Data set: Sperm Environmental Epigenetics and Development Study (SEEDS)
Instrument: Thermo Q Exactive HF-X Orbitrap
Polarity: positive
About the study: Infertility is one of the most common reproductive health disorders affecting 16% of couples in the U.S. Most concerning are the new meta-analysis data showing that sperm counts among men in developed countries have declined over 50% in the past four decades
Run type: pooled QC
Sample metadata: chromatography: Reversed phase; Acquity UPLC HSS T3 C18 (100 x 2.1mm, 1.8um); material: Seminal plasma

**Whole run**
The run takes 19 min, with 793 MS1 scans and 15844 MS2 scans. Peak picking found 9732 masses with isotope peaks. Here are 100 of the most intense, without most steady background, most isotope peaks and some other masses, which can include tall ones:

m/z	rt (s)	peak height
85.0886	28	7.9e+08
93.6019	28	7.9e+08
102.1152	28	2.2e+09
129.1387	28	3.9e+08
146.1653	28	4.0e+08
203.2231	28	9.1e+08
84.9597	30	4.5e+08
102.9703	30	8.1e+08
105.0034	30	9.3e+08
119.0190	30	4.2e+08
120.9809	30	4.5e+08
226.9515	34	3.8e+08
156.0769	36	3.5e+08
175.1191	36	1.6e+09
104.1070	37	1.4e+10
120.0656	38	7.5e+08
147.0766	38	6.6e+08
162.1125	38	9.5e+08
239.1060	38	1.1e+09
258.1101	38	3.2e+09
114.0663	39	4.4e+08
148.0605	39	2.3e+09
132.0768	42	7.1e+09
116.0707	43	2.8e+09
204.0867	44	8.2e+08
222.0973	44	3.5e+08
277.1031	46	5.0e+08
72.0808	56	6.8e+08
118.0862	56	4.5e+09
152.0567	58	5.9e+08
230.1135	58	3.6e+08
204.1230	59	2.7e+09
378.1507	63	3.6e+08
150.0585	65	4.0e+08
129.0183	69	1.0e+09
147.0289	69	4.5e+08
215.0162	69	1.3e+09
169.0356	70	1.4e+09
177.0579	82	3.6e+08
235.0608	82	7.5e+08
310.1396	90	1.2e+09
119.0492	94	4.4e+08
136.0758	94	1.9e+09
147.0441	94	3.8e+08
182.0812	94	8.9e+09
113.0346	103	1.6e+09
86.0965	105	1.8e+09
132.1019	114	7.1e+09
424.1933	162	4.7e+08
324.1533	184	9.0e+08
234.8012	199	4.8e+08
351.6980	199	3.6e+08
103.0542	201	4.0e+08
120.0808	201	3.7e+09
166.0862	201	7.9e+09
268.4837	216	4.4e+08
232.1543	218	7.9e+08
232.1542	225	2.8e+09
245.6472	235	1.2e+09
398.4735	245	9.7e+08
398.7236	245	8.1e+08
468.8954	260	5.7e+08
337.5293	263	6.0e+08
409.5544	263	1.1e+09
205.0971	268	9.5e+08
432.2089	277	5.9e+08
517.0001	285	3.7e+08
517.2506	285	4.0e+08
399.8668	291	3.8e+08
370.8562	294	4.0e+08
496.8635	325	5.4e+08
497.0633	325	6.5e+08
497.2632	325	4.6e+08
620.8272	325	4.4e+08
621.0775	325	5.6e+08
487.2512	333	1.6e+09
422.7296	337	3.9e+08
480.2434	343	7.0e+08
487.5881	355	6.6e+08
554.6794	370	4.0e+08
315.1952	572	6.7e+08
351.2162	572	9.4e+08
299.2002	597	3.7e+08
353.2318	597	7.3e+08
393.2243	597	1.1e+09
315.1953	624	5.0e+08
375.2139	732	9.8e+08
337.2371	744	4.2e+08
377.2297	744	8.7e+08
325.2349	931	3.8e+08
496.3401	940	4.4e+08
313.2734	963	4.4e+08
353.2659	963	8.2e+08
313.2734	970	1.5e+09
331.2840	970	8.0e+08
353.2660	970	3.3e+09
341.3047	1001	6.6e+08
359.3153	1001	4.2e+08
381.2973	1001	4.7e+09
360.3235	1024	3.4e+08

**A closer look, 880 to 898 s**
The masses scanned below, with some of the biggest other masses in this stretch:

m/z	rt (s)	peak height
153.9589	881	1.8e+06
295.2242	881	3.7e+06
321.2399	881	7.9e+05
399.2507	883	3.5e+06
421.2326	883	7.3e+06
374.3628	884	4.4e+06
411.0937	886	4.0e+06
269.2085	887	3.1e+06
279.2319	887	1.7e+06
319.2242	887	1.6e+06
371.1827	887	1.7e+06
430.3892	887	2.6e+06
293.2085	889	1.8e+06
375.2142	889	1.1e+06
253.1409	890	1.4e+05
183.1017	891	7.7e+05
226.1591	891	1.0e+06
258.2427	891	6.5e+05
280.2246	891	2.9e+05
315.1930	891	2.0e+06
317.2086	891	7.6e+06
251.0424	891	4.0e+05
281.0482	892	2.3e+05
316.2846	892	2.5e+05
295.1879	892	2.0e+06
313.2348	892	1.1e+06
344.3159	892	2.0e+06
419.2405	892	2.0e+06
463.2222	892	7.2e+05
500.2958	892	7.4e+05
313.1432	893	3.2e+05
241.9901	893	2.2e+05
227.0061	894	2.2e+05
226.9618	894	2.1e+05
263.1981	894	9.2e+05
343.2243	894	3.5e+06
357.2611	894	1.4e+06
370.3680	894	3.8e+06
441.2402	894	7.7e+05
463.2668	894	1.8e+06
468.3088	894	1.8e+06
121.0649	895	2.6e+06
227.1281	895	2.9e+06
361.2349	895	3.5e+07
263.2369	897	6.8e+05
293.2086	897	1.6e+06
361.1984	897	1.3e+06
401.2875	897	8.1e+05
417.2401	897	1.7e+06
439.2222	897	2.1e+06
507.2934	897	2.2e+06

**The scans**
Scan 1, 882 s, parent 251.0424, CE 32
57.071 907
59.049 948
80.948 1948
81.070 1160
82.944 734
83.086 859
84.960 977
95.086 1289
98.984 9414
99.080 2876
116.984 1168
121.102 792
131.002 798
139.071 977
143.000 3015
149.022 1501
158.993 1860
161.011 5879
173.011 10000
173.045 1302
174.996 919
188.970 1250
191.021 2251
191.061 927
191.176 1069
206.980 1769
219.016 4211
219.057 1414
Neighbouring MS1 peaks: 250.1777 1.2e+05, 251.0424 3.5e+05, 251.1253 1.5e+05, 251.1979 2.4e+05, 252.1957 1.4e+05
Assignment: Reads as metal adduct ion. Estimated probability 0.53. The spectrum may be mixed.

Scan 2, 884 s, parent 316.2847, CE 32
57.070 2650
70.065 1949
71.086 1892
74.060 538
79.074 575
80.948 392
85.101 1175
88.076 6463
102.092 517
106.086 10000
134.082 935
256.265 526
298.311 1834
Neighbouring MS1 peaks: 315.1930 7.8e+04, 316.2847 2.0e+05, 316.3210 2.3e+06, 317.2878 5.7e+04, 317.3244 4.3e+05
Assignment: C18H38NO3+; most likely C18H37NO3 as [M+H]+. No structure assigned. Estimated probability 0.70. The spectrum may be mixed.
Chance of each structure for C18H37NO3 [M+H]+:
  N,N-bis(2-hydroxyethyl)tetradecanamide, CCCCCCCCCCCCCC(=O)N(CCO)CCO, p=0.25
  other, p=0.75
Peak assignments:
  57.070 = C4H9+
  70.065 = C4H8N+
  71.086 = C5H11+
  74.060 = C3H8NO+
  85.101 = C6H13+
  88.076 = C4H10NO+
  102.092 = C5H12NO+
  106.086 = C4H12NO2+
  134.082 = C5H12NO3+

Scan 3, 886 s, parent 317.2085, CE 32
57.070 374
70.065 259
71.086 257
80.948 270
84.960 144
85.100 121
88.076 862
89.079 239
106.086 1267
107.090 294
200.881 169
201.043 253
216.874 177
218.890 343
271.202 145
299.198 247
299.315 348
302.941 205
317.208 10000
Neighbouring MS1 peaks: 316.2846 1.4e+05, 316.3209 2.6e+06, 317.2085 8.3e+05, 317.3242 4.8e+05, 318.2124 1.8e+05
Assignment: Losses from the precursor: H2O to 299.198, CH2O2 to 271.202. Small ions: 106.086 C4H12NO2+, 88.076 C4H10NO+, 71.086 C5H11+, 70.065 C4H8N+, 57.070 C4H9+. Possible markers: 70.065 (proline immonium).

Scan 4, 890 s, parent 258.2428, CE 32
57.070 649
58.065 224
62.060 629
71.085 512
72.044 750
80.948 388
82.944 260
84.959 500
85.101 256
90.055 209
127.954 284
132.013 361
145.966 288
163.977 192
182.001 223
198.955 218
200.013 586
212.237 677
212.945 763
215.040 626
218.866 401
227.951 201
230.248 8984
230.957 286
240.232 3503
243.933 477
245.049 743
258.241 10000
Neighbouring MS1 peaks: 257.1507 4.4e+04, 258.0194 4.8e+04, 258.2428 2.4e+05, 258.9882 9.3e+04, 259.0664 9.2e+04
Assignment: Losses from the precursor: H2O to 240.232, CO to 230.248. Formula candidates: C15H32NO2+ 0.92. If right, neutral C15H31NO2, [M+H]+. If C15H32NO2+: assigned product ions: 240.232 C15H30NO+, 230.248 C14H32NO+, 212.237 C14H30N+, 72.044 C3H6NO+, 71.085 C5H11+, 62.060 C2H8NO+, 57.070 C4H9+.

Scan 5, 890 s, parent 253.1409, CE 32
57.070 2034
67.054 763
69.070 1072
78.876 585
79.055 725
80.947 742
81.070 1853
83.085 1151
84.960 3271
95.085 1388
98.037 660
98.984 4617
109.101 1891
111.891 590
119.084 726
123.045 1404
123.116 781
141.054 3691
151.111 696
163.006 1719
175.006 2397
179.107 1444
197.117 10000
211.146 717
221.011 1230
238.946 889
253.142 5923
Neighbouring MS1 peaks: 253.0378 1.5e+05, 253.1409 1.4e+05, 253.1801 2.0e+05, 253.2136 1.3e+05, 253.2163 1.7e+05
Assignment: Tentative composition C12H22NaO4+. The call may need more than this one scan. Estimated probability 0.69. The spectrum may be mixed.
Peak assignments:
  57.070 = C4H9+
  67.054 = C5H7+
  69.070 = C5H9+
  79.055 = C6H7+
  81.070 = C6H9+
  83.085 = C6H11+
  95.085 = C7H11+
  109.101 = C8H13+
  123.045 = C7H7O2+
  141.054 = C7H9O3+
  179.107 = C11H15O2+
  197.117 = C11H17O3+
  253.142 = C12H22NaO4+ precursor

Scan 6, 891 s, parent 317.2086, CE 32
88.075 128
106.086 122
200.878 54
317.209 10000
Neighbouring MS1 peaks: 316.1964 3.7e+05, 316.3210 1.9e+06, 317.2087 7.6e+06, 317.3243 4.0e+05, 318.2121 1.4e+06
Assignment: Ion formula C18H30NaO3+; adduct and structure open. This ion alone may not settle the call.

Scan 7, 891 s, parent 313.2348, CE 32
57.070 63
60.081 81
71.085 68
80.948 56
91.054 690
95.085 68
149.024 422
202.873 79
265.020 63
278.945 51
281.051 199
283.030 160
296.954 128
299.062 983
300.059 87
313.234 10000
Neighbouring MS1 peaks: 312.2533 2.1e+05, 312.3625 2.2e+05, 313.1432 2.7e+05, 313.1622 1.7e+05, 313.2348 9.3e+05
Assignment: Small ions: 95.085 C7H11+, 91.054 C7H7+, 71.085 C5H11+, 60.081 C3H10N+, 57.070 C4H9+. Possible markers: 91.054 (benzyl or tropylium).

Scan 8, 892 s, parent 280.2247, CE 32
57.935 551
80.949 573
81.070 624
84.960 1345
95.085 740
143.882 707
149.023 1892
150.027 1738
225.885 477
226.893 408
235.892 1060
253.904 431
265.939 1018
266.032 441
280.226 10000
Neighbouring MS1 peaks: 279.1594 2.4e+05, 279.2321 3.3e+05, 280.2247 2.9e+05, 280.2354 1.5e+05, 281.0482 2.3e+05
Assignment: Ion formula C15H31NNaO2+; adduct and structure open. This ion alone may not settle the call.

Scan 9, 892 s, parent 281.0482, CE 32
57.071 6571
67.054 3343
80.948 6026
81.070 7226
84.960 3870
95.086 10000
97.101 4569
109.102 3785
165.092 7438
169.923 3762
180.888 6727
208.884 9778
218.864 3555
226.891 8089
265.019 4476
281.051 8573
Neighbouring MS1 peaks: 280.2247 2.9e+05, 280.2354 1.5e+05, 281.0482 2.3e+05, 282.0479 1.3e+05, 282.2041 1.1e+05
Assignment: Reads as inorganic or metal-containing ion. This scan alone may not settle the call. Estimated probability 0.78. The spectrum may be mixed.

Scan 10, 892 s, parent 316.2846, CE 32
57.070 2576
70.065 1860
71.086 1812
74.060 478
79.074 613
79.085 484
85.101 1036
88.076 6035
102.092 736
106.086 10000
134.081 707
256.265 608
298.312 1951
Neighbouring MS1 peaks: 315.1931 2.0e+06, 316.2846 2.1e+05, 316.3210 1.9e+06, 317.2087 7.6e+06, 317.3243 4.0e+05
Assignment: C18H38NO3+; most likely C18H37NO3 as [M+H]+. No structure assigned. Estimated probability 0.70. The spectrum may be mixed.
Chance of each structure for C18H37NO3 [M+H]+:
  N,N-bis(2-hydroxyethyl)tetradecanamide, CCCCCCCCCCCCCC(=O)N(CCO)CCO, p=0.25
  other, p=0.75
Peak assignments:
  57.070 = C4H9+
  70.065 = C4H8N+
  71.086 = C5H11+
  74.060 = C3H8NO+
  85.101 = C6H13+
  88.076 = C4H10NO+
  102.092 = C5H12NO+
  106.086 = C4H12NO2+
  134.081 = C5H12NO3+

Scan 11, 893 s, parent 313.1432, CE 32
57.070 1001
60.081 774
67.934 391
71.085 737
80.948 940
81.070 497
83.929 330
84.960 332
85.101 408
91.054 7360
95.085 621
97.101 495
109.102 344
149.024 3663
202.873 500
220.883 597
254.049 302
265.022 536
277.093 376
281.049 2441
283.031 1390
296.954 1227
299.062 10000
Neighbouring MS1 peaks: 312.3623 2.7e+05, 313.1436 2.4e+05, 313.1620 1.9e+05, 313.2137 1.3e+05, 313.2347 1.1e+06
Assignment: Small ions: 91.054 C7H7+, 71.085 C5H11+, 60.081 C3H10N+, 57.070 C4H9+. Possible markers: 91.054 (benzyl or tropylium). The spectrum may be mixed.

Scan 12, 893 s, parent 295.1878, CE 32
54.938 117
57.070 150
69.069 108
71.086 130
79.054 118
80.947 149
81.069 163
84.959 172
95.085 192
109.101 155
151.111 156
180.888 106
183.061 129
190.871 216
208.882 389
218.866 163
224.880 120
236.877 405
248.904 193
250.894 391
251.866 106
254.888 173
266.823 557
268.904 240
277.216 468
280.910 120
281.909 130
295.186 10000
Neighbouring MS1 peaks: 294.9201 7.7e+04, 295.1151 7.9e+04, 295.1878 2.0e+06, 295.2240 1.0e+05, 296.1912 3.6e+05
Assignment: Small ions: 95.085 C7H11+, 79.054 C6H7+, 71.086 C5H11+, 69.069 C5H9+, 57.070 C4H9+.

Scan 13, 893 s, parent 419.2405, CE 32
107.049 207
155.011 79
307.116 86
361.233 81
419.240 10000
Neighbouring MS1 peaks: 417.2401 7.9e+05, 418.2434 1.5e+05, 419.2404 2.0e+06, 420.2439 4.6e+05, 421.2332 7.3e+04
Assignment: Tentative composition C22H36NaO6+. Estimated probability 0.89.
Peak assignments:
  107.049 = C7H7O+
  307.116 = C14H20NaO6+
  419.240 = C22H36NaO6+ precursor

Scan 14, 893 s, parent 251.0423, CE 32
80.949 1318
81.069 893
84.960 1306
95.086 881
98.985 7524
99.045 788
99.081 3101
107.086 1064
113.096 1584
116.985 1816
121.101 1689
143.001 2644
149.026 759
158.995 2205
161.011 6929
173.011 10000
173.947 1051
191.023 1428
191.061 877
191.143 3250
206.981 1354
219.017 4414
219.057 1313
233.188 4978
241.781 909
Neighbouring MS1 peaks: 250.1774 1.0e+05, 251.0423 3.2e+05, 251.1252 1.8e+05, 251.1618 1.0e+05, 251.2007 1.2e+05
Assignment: Reads as metal adduct ion. Estimated probability 0.53. The spectrum may be mixed.

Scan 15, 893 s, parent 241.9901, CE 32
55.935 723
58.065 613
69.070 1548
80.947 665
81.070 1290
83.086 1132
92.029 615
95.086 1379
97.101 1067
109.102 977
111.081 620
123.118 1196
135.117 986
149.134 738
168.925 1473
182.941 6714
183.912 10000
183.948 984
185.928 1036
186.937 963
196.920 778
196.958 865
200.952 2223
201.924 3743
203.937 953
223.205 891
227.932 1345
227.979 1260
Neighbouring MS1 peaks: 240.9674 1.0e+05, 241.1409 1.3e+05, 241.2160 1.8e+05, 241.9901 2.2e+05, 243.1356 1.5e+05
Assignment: Reads as inorganic or metal-containing ion. Estimated probability 0.80.

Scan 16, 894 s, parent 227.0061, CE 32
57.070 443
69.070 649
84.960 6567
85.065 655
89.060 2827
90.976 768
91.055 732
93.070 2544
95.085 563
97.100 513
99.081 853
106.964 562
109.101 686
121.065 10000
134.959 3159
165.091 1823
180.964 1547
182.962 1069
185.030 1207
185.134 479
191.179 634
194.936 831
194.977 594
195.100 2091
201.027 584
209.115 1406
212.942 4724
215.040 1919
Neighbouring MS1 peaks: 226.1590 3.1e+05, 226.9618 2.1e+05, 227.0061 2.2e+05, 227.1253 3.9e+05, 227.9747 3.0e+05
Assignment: Not annotated. The spectrum may be mixed.

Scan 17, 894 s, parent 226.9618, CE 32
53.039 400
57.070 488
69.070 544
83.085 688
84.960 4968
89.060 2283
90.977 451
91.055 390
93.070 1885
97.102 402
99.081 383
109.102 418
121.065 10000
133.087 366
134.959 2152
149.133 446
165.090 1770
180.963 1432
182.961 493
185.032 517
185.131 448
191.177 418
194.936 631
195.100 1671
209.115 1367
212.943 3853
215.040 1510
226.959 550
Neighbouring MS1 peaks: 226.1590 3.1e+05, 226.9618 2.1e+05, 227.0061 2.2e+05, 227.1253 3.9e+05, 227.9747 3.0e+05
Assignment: No confident match or formula. The spectrum may be mixed.

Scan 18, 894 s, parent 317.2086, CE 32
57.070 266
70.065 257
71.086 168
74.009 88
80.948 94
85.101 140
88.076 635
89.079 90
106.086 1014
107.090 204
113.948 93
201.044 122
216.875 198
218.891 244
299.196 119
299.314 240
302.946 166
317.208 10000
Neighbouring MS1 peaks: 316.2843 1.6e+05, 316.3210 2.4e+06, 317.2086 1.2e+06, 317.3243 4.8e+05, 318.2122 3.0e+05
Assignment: Small ions: 106.086 C4H12NO2+, 88.076 C4H10NO+, 85.101 C6H13+, 71.086 C5H11+, 70.065 C4H8N+, 57.070 C4H9+. Possible markers: 70.065 (proline immonium).

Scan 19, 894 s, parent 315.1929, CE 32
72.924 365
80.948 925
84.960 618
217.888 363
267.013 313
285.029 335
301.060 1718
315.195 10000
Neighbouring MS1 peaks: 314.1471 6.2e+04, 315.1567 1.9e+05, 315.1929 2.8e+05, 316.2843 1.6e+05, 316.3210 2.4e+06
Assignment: Tentative composition C18H28NaO3+. This ion alone may not settle the call. The spectrum may be mixed.

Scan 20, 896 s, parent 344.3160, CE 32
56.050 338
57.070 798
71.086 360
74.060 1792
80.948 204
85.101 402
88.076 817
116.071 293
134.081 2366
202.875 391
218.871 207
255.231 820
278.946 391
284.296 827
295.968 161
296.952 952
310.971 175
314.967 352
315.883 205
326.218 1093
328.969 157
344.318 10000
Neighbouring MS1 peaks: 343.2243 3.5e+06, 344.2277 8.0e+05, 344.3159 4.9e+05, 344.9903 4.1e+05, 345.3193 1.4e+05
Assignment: Small ions: 134.081 C5H12NO3+, 88.076 C4H10NO+, 85.101 C6H13+, 74.060 C3H8NO+, 71.086 C5H11+, 57.070 C4H9+, 56.050 C3H6N+. The spectrum may be mixed.

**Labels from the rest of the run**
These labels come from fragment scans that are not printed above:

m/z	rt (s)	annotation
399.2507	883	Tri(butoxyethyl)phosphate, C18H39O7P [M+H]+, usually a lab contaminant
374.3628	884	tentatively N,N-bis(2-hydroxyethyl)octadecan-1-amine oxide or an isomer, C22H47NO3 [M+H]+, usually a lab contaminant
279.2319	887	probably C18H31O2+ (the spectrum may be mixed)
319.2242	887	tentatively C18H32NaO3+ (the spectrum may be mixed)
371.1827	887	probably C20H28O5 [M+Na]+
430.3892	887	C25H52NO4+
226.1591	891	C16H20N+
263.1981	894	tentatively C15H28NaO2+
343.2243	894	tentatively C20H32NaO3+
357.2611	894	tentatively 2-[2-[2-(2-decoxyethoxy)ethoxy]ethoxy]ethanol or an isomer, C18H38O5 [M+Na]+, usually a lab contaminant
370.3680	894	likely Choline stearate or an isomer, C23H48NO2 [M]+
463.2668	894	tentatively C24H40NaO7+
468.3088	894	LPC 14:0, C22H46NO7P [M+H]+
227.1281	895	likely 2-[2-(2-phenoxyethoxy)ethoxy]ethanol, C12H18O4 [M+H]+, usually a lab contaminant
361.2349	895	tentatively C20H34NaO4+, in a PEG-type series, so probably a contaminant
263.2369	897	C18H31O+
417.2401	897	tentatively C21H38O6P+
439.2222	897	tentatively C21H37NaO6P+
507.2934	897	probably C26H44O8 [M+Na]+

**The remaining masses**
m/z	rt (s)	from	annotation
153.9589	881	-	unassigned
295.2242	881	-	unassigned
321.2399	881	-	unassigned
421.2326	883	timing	probably [M+Na]+ of the molecule that gives 399.2507 (Tri(butoxyethyl)phosphate), usually a lab contaminant
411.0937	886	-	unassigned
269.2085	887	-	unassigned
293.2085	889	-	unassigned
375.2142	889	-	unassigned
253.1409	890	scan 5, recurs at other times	tentatively C12H22NaO4+ (the spectrum may be mixed) (perhaps background, or a peak's tail)
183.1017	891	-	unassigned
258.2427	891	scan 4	unassigned
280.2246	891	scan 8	probably C15H31NNaO2+
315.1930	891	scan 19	tentatively C18H28NaO3+ (the spectrum may be mixed)
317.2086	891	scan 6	probably C18H30NaO3+
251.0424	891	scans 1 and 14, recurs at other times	probably a metal adduct ion (perhaps background, or a peak's tail)
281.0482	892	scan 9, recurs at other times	probably an inorganic or metal-containing ion (perhaps background, or a peak's tail)
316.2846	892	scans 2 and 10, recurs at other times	probably C18H37NO3 [M+H]+ (the spectrum may be mixed) (perhaps background, or a peak's tail)
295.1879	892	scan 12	unassigned
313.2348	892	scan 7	unassigned
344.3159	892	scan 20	unassigned
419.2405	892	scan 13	tentatively C22H36NaO6+
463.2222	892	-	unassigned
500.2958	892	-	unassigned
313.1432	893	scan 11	unassigned
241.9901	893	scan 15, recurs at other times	probably an inorganic or metal-containing ion (perhaps background, or a peak's tail)
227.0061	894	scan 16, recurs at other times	unassigned (perhaps background, or a peak's tail)
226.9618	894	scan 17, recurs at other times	unassigned (perhaps background, or a peak's tail)
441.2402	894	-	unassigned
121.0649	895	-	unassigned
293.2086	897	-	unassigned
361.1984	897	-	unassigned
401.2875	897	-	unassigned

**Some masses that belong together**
- At 883 s, 2 masses probably come from one molecule, Tri(butoxyethyl)phosphate (C18H39O7P), usually a lab contaminant: 399.2507 [M+H]+ and 421.2326 [M+Na]+.